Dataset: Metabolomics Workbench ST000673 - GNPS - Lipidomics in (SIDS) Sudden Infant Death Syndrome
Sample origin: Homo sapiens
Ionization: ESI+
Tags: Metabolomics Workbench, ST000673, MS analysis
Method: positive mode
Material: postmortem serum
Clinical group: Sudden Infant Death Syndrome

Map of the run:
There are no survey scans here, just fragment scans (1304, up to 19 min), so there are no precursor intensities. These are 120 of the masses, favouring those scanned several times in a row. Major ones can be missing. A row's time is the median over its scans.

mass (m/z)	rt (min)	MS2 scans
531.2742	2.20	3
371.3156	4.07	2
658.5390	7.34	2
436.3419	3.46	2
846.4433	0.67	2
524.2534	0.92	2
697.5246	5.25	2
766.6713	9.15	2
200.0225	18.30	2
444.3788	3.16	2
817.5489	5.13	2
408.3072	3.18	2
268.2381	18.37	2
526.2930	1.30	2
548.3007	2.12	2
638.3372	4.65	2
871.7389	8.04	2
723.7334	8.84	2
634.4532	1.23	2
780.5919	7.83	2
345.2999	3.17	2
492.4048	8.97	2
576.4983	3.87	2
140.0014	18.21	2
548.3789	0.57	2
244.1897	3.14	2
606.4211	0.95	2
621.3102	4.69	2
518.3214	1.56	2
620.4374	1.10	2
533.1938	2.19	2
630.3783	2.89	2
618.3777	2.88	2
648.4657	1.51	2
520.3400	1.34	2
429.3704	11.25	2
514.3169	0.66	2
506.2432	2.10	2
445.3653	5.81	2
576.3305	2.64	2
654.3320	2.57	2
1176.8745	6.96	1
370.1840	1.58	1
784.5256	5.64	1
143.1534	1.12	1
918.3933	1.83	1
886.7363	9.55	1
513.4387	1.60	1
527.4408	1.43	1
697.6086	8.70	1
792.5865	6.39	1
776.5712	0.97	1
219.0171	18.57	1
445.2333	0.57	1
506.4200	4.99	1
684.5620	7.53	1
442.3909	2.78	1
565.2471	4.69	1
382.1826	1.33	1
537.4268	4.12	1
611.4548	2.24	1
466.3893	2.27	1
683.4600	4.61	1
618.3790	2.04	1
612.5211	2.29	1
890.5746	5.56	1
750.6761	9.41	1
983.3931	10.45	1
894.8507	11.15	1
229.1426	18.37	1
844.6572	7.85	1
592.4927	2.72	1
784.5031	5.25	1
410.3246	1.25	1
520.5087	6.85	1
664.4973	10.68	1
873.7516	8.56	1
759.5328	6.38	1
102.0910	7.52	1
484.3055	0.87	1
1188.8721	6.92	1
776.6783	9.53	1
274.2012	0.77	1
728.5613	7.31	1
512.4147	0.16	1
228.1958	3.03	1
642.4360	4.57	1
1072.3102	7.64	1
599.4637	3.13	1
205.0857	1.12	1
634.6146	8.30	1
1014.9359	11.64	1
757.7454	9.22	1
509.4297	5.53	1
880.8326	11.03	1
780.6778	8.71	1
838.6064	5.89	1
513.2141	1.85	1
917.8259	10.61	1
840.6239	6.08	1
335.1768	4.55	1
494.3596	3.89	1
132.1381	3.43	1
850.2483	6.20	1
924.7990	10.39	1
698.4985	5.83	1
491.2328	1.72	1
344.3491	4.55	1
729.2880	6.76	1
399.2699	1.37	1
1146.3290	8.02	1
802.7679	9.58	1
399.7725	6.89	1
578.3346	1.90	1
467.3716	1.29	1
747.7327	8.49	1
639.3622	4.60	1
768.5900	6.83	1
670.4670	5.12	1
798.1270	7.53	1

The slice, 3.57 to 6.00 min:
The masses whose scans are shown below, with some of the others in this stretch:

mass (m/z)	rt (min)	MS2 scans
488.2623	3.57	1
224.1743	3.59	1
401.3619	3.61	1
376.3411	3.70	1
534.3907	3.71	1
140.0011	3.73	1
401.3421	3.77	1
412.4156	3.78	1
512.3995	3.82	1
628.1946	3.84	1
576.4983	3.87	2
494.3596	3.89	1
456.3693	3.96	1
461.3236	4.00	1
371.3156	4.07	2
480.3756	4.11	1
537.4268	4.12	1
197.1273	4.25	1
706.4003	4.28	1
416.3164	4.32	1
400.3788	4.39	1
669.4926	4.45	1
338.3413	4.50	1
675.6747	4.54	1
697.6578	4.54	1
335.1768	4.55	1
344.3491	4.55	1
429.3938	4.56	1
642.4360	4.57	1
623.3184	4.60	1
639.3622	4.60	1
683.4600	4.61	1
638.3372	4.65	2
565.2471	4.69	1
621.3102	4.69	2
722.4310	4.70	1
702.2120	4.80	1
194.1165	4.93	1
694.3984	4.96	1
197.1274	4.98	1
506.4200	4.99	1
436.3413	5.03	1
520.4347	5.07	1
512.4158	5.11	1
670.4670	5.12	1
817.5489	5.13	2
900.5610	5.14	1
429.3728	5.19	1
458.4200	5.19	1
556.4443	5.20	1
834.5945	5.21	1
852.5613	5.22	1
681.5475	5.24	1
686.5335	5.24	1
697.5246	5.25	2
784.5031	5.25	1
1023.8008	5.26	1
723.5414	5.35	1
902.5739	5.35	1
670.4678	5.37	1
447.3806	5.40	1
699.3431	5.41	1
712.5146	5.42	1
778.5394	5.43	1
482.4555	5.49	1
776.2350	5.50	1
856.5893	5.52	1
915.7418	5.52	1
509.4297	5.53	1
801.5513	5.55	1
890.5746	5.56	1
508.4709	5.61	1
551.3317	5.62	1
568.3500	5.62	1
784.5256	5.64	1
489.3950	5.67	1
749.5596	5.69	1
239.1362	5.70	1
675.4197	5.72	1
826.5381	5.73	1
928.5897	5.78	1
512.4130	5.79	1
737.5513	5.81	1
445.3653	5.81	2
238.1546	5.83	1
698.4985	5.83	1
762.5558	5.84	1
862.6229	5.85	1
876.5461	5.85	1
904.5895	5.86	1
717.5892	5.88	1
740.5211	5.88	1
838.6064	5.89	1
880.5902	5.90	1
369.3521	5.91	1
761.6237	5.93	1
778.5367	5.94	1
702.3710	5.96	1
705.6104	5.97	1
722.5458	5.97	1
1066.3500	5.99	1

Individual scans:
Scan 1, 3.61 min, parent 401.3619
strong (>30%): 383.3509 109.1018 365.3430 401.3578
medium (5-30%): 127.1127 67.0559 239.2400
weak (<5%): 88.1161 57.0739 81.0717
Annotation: C24H49O4+; most likely C24H48O4 as [M+H]+. No structure assigned. Likely class: Fatty Acyls.
Peak formulas, by exact mass: 383.3509: C24H47O3+ | 365.3430: C24H45O2+ | 127.1127: C8H15O+ | 109.1018: C8H13+

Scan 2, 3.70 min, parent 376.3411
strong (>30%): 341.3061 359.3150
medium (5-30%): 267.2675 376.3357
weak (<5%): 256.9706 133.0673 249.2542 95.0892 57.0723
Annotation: C21H46NO4+; most likely C21H42O4 as [M+NH4]+. No structure assigned. Likely class: Glycerolipids.
Peak formulas, by exact mass: 359.3150: C21H43O4+ | 341.3061: C21H41O3+ | 267.2675: C18H35O+

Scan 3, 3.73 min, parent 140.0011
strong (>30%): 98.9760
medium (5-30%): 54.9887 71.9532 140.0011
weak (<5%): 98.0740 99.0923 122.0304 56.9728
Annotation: Reads as inorganic or metal-containing ion.

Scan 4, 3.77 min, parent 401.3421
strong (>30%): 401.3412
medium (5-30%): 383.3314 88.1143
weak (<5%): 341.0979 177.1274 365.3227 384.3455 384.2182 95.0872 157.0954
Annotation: Ion formula C27H45O2+; adduct and structure open.

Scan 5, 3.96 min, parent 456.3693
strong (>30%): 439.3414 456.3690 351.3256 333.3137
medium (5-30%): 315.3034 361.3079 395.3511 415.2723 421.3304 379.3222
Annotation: C26H50NO5+; most likely C26H46O5 as [M+NH4]+. No structure assigned. Likely class: Fatty Acyls.
Candidates for C26H46O5 [M+NH4]+, with the chance of each: CCCCCCCCCCCCCCCCCC=C1CC(CO)(COC(C)=O)OC1=O 0.46 | none of these 0.54
Peak formulas, by exact mass: 456.3690: C26H50NO5+ precursor | 439.3414: C26H47O5+ | 421.3304: C26H45O4+ | 395.3511: C25H47O3+ | 379.3222: C24H43O3+ | 351.3256: C23H43O2+

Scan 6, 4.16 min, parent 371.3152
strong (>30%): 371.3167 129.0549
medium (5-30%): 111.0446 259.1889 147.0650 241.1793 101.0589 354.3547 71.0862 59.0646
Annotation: C22H42O4, seen as [M+H]+. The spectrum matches Di(2-ethylhexyl) adipate, CCCCC(CC)COC(=O)CCCCC(=O)OCC(CC)CCCC (MSI level 2). (Fatty Acyls).
Peak formulas, by exact mass: 371.3167: C22H43O4+ precursor | 241.1793: C14H25O3+ (*C(=O)CCCCC(=O)OCC(CC)CCCC) | 147.0650: C6H11O4+ | 129.0549: C6H9O3+ | 111.0446: C6H7O2+ | 101.0589: C5H9O2+ | 71.0862: C5H11+

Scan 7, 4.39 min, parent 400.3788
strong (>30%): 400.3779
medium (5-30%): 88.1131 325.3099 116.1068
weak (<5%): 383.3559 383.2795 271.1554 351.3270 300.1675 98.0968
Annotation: C24H50NO3+; most likely C24H49NO3 as [M+H]+. No structure assigned. Likely class: Fatty Acyls.
Candidates for C24H49NO3 [M+H]+, with the chance of each: N,N-bis(3-hydroxypropyl)octadecanamide, CCCCCCCCCCCCCCCCCC(=O)N(CCCO)CCCO 0.10 | N,N-bis(2-hydroxypropyl)octadecanamide, CCCCCCCCCCCCCCCCCC(=O)N(CC(C)O)CC(C)O 0.04 | none of these 0.86
Peak formulas, by exact mass: 400.3779: C24H50NO3+ precursor | 351.3270: C23H43O2+ | 325.3099: C21H41O2+ | 116.1068: C6H14NO+ | 98.0968: C6H12N+ | 88.1131: C5H14N+

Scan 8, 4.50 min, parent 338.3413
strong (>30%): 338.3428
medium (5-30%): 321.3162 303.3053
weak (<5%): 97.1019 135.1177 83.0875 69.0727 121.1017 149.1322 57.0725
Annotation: Ion formula C22H44NO+; adduct and structure open. Likely class: Fatty Acyls.
Peak formulas, by exact mass: 338.3428: C22H44NO+ precursor | 321.3162: C22H41O+ | 303.3053: C22H39+ | 149.1322: C11H17+ | 135.1177: C10H15+ | 121.1017: C9H13+ | 97.1019: C7H13+

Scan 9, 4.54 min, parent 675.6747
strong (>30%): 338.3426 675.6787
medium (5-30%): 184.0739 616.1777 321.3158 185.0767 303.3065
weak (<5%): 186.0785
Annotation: Ion formula C44H87N2O2+; adduct and structure open.
Peak formulas, by exact mass: 675.6787: C44H87N2O2+ precursor | 338.3426: C22H44NO+ | 321.3158: C22H41O+ | 303.3065: C22H39+

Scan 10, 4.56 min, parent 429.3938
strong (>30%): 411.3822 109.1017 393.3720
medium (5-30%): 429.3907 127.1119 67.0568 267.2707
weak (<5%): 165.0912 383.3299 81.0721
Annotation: C26H53O4+; most likely C26H52O4 as [M+H]+. No structure assigned. Likely class: Fatty Acyls.
Peak formulas, by exact mass: 429.3907: C26H53O4+ precursor | 411.3822: C26H51O3+ | 393.3720: C26H49O2+ | 127.1119: C8H15O+ | 109.1017: C8H13+

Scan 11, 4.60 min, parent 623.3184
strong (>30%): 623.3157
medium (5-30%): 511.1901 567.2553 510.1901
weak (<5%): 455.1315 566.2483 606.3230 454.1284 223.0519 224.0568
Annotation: Tentative composition C33H51O7P2+. What was isolated is the M+2 isotope of that ion.

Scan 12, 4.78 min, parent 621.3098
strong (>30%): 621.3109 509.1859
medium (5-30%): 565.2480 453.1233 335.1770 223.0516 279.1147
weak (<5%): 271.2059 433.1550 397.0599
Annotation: C33H51O7P2+; most likely C33H50O7P2 as [M+H]+. No structure assigned. Likely class: Benzene and substituted derivatives.
Peak formulas, by exact mass: 621.3109: C33H51O7P2+ precursor | 565.2480: C29H43O7P2+ | 509.1859: C25H35O7P2+ | 453.1233: C21H27O7P2+ | 433.1550: C19H31O7P2+ | 397.0599: C17H19O7P2+ | 335.1770: C19H28O3P+ | 279.1147: C15H20O3P+ | 271.2059: C19H27O+ | 223.0516: C11H12O3P+

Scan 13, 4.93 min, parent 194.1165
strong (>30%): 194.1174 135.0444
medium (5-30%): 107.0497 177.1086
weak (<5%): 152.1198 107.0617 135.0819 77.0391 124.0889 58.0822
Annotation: Ion formula C11H16NO2+; adduct and structure open.
Peak formulas, by exact mass: 194.1174: C11H16NO2+ precursor | 135.0444: C8H7O2+ | 107.0497: C7H7O+ | 77.0391: C6H5+

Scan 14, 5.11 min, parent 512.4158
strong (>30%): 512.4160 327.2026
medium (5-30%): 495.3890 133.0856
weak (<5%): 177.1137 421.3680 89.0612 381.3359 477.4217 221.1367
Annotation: C26H58NO8+; most likely C26H54O8 as [M+NH4]+. No structure assigned. Likely class: Organooxygen compounds.
Candidates for C26H54O8 [M+NH4]+, with the chance of each: Dodecylheptaglycol, CCCCCCCCCCCCOCCOCCOCCOCCOCCOCCOCCO 0.14 | CCCCCCCCCCC(C)OCCOCCOCCOCCOCCOCCOCCO (in silico) 0.07 | CCCCCCCC(CCCC)OCCOCCOCCOCCOCCOCCOCCO 0.06 | none of these 0.73
Peak formulas, by exact mass: 512.4160: C26H58NO8+ precursor | 495.3890: C26H55O8+ | 381.3359: C24H45O3+ | 327.2026: C14H31O8+ | 133.0856: C6H13O3+

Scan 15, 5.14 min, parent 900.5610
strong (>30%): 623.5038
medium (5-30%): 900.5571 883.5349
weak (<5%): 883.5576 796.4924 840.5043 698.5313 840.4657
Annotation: Lipid: PI 38:6 (C47H79O13P, [M+NH4]+).
Peak formulas, by exact mass: 900.5571: C47H83NO13P+ precursor | 883.5349: C47H80O13P+

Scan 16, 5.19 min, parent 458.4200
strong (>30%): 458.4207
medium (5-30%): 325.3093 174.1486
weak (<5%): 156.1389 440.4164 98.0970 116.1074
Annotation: Ion formula C27H56NO4+; adduct and structure open. Likely class: Fatty Acyls.
Peak formulas, by exact mass: 458.4207: C27H56NO4+ precursor | 325.3093: C21H41O2+ | 174.1486: C9H20NO2+ | 156.1389: C9H18NO+ | 116.1074: C6H14NO+ | 98.0970: C6H12N+

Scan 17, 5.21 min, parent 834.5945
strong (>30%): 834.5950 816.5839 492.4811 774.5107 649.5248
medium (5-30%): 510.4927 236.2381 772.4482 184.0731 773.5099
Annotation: C44H84NO13+; most likely C44H83NO13 as [M+H]+. No structure assigned. Likely class: Sphingolipids.
Peak formulas, by exact mass: 834.5950: C44H84NO13+ precursor | 816.5839: C44H82NO12+ | 774.5107: C41H74O13+• | 649.5248: C36H73O9+ | 236.2381: C16H30N+

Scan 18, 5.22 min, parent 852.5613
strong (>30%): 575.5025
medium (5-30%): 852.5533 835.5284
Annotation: C43H83NO13P+; most likely C43H79O13P as [M+NH4]+. No structure assigned. Likely class: Glycerophospholipids.
Peak formulas, by exact mass: 852.5533: C43H83NO13P+ precursor | 575.5025: C37H67O4+

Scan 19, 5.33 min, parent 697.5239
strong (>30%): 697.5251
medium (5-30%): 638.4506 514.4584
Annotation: Lipid SM 32:1;O2 (C37H75N2O6P, [M+Na]+); chains and positions are not fixed.
Peak formulas, by exact mass: 697.5251: C37H75N2NaO6P+ precursor | 638.4506: C34H66NNaO6P+ | 514.4584: C32H61NNaO2+

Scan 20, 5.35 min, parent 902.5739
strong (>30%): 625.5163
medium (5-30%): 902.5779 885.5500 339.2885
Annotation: C47H85NO13P+; most likely C47H81O13P as [M+NH4]+. No structure assigned. Likely class: Glycerophospholipids.
Peak formulas, by exact mass: 902.5779: C47H85NO13P+ precursor | 885.5500: C47H82O13P+ | 625.5163: C34H74O7P+ | 339.2885: C21H39O3+

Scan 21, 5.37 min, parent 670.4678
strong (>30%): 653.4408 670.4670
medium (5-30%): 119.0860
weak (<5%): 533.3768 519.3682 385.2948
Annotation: Tentative composition C40H64NO7+.
Peak formulas, by exact mass: 670.4670: C40H64NO7+ precursor | 653.4408: C40H61O7+ | 519.3682: C31H51O6+ | 119.0860: C9H11+

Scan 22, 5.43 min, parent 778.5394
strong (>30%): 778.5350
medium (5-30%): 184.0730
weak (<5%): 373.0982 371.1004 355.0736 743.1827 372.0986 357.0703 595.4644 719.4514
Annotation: Fragments are those of a phosphatidylcholine. Mass fits PC 36:6, C44H76NO8P, as [M+H]+. Sum composition; the individual chains are not resolved.
Peak formulas, by exact mass: 778.5350: C44H77NO8P+ precursor | 372.0986: C19H19NO5P+ | 355.0736: C19H16O5P+ | 184.0730: C5H15NO4P+

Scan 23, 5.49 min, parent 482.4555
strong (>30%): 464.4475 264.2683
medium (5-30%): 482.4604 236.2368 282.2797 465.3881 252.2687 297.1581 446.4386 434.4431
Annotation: Fragments are those of a ceramide. Mass fits Cer 18:1;O2/12:0, C30H59NO3, as [M+H]+. Double-bond positions are not determined.
Peak formulas, by exact mass: 482.4604: C30H60NO3+ precursor | 464.4475: C30H58NO2+ | 446.4386: C30H56NO+ | 282.2797: C18H36NO+ | 264.2683: C18H34N+ | 252.2687: C17H34N+ | 236.2368: C16H30N+

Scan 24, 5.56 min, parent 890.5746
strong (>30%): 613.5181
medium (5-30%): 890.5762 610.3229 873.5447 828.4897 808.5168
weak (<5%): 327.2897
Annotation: phosphatidylinositol; PI 37:4; C46H81O13P; [M+NH4]+.
Peak formulas, by exact mass: 890.5762: C46H85NO13P+ precursor | 808.5168: C44H75NO10P+ | 613.5181: C40H69O4+ | 327.2897: C20H39O3+

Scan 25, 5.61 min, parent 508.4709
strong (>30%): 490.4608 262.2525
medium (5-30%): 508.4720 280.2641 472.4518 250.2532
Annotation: Tentatively the lipid Cer 32:2;O2 (C32H61NO3, [M+H]+).
Peak formulas, by exact mass: 508.4720: C32H62NO3+ precursor | 490.4608: C32H60NO2+ | 472.4518: C32H58NO+ | 280.2641: C18H34NO+ | 262.2525: C18H32N+ | 250.2532: C17H32N+

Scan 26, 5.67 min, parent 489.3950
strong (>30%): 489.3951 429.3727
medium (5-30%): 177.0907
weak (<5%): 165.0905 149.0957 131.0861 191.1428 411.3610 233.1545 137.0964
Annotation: Ion formula C31H53O4+; adduct and structure open.
Peak formulas, by exact mass: 489.3951: C31H53O4+ precursor | 429.3727: C29H49O2+ | 411.3610: C29H47O+ | 233.1545: C15H21O2+ | 191.1428: C13H19O+ | 177.0907: C11H13O2+ | 165.0905: C10H13O2+ | 149.0957: C10H13O+ | 137.0964: C9H13O+ | 131.0861: C10H11+

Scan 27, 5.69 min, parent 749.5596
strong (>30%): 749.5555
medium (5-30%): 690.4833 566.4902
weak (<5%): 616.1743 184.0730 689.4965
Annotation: C41H79N2NaO6P+; most likely C41H79N2O6P as [M+Na]+. No structure assigned. Likely class: Sphingolipids.
Peak formulas, by exact mass: 749.5555: C41H79N2NaO6P+ precursor | 690.4833: C38H70NNaO6P+

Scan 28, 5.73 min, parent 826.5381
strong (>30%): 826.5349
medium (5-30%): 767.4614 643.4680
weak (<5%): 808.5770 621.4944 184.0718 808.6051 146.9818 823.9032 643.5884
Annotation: C46H78NNaO8P+; most likely C46H78NO8P as [M+Na]+. No structure assigned. Likely class: Glycerophospholipids.
Peak formulas, by exact mass: 826.5349: C46H78NNaO8P+ precursor | 767.4614: C43H69NaO8P+

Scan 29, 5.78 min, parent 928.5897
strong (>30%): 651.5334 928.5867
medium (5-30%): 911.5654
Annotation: PI 40:6, C49H83O13P, [M+NH4]+; phosphatidylinositol by its class-specific fragments. Sum composition; the individual chains are not resolved.
Peak formulas, by exact mass: 928.5867: C49H87NO13P+ precursor | 911.5654: C49H84O13P+

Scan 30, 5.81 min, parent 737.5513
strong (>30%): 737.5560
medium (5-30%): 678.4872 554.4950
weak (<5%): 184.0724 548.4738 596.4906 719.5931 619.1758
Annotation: C40H79N2NaO6P+; most likely C40H79N2O6P as [M+Na]+. No structure assigned.
Peak formulas, by exact mass: 737.5560: C40H79N2NaO6P+ precursor | 678.4872: C37H70NNaO6P+ | 554.4950: C37H64NO2+

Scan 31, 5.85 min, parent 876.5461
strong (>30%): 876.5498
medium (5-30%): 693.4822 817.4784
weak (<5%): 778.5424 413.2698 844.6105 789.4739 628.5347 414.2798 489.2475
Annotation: Tentatively the lipid PC 42:10 (C50H80NO8P, [M+Na]+). This scan alone may not settle the call.
Peak formulas, by exact mass: 876.5498: C50H80NNaO8P+ precursor | 817.4784: C47H71NaO8P+ | 414.2798: C29H36NO+ | 413.2698: C26H37O4+

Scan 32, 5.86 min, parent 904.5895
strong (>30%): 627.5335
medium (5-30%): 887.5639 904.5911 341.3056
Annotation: C47H87NO13P+; most likely C47H83O13P as [M+NH4]+. No structure assigned. Likely class: Glycerophospholipids.
Peak formulas, by exact mass: 904.5911: C47H87NO13P+ precursor | 887.5639: C47H84O13P+ | 627.5335: C41H71O4+ | 341.3056: C21H41O3+

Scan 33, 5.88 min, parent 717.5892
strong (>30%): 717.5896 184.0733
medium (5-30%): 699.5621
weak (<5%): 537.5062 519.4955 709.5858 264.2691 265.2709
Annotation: sphingomyelin; SM 35:1;O2; C40H81N2O6P; [M+H]+.
Peak formulas, by exact mass: 717.5896: C40H82N2O6P+ precursor | 537.5062: C38H65O+ | 519.4955: C38H63+ | 184.0733: C5H15NO4P+

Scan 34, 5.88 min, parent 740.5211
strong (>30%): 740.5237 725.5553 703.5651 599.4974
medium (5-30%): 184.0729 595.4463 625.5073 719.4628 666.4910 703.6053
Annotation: Tentative composition C41H75NO8P+.

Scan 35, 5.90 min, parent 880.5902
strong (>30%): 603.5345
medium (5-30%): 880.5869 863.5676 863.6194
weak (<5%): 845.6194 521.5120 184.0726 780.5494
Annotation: phosphatidylinositol; PI 36:2; C45H83O13P; [M+NH4]+. Only the total of carbons and double bonds is known.
Peak formulas, by exact mass: 880.5869: C45H87NO13P+ precursor | 863.5676: C45H84O13P+ | 603.5345: C39H71O4+

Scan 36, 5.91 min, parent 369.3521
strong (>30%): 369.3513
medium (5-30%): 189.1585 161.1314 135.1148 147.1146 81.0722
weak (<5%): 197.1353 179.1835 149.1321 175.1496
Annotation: Tentative composition C27H45+.

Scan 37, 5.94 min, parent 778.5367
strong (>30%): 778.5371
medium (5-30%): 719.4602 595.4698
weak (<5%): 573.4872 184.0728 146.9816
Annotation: Tentative composition C42H78NNaO8P+. Likely class: Glycerophospholipids.
Peak formulas, by exact mass: 778.5371: C42H78NNaO8P+ precursor | 719.4602: C39H69NaO8P+ | 146.9816: C2H5NaO4P+

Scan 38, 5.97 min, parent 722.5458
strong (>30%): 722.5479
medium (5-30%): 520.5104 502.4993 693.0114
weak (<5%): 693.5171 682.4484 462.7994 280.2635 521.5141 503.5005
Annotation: Tentative composition C40H78NNaO6P+. Another ion of the same compound would help confirm this.
Peak formulas, by exact mass: 722.5479: C40H78NNaO6P+ precursor | 693.5171: C39H75NaO6P+ | 520.5104: C34H66NO2+ | 502.4993: C34H64NO+ | 280.2635: C18H34NO+

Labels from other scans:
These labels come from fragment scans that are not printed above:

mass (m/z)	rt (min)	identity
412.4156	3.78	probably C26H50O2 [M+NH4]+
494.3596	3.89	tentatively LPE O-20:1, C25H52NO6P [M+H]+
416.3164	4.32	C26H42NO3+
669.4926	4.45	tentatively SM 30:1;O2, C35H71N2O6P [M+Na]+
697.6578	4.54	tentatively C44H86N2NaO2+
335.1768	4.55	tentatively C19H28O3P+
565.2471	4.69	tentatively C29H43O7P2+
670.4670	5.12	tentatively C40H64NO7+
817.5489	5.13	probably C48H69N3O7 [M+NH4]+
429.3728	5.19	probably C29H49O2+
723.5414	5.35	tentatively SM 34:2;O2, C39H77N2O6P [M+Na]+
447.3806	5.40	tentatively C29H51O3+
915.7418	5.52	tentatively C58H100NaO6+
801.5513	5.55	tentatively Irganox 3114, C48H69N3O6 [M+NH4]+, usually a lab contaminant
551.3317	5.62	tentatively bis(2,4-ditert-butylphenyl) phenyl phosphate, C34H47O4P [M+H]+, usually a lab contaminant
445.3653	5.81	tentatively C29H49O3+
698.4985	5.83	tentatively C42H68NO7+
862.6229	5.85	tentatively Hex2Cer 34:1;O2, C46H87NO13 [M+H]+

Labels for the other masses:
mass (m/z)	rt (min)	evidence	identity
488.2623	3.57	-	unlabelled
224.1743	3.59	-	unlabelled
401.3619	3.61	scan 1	probably C24H48O4 [M+H]+
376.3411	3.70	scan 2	probably C21H42O4 [M+NH4]+
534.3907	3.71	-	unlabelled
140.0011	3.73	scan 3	probably an inorganic or metal-containing ion
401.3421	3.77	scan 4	probably C27H45O2+
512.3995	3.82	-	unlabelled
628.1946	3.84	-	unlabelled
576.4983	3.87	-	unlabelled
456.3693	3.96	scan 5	probably C26H46O5 [M+NH4]+
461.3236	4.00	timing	probably [M+Na]+ of the molecule that gives 456.3693 (C26H46O5)
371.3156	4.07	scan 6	putatively Di(2-ethylhexyl) adipate, C22H42O4 [M+H]+, usually a lab contaminant
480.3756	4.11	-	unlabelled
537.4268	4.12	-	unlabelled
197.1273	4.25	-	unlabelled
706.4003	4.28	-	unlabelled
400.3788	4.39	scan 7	probably C24H49NO3 [M+H]+
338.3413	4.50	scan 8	C22H44NO+
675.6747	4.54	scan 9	C44H87N2O2+
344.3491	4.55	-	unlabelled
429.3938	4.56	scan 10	probably C26H52O4 [M+H]+
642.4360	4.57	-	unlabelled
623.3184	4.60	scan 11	perhaps an isotope peak of C33H51O7P2+
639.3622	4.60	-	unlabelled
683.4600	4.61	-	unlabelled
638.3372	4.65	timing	probably [M+NH4]+ of the molecule that gives 621.3102 (C33H50O7P2)
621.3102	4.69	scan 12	probably C33H50O7P2 [M+H]+
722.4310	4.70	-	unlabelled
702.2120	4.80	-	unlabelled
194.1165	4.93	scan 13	C11H16NO2+
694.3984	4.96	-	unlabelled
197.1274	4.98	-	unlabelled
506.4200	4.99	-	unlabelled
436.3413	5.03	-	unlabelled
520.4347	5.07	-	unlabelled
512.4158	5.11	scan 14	probably C26H54O8 [M+NH4]+
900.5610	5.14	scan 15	PI 38:6, C47H79O13P [M+NH4]+
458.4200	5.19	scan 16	C27H56NO4+
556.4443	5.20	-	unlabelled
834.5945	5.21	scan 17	probably C44H83NO13 [M+H]+
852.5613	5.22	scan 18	probably C43H79O13P [M+NH4]+
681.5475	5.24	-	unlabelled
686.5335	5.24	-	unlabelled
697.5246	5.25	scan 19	SM 32:1;O2, C37H75N2O6P [M+Na]+
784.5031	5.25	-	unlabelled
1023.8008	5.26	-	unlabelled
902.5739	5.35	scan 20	probably C47H81O13P [M+NH4]+
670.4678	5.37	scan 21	tentatively C40H64NO7+
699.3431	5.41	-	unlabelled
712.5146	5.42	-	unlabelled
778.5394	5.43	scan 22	PC 36:6, C44H76NO8P [M+H]+
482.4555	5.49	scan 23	Cer 18:1;O2/12:0, C30H59NO3 [M+H]+
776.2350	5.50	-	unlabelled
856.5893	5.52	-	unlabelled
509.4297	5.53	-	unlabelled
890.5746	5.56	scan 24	PI 37:4, C46H81O13P [M+NH4]+
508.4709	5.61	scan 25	tentatively Cer 32:2;O2, C32H61NO3 [M+H]+
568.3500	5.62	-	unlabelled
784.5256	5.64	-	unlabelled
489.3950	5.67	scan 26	C31H53O4+
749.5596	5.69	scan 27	probably C41H79N2O6P [M+Na]+
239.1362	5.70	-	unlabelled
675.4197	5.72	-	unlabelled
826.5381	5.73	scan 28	probably C46H78NO8P [M+Na]+
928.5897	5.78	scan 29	PI 40:6, C49H83O13P [M+NH4]+
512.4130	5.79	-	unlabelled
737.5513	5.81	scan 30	probably C40H79N2O6P [M+Na]+
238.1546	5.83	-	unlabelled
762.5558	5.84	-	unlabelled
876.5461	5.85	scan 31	tentatively PC 42:10, C50H80NO8P [M+Na]+
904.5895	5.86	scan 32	probably C47H83O13P [M+NH4]+
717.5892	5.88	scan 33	SM 35:1;O2, C40H81N2O6P [M+H]+
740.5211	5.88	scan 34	tentatively C41H75NO8P+
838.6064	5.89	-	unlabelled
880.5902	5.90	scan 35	PI 36:2, C45H83O13P [M+NH4]+
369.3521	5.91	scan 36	tentatively C27H45+
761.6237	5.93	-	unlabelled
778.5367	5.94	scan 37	tentatively C42H78NNaO8P+
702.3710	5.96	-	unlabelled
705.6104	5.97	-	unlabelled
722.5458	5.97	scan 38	tentatively C40H78NNaO6P+
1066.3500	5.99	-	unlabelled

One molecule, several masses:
- At 3.96 min, 2 masses probably come from one molecule, C26H46O5: 456.3693 [M+NH4]+ and 461.3236 [M+Na]+.
- At 4.69 min, 2 masses probably come from one molecule, C33H50O7P2: 621.3102 [M+H]+ and 638.3372 [M+NH4]+.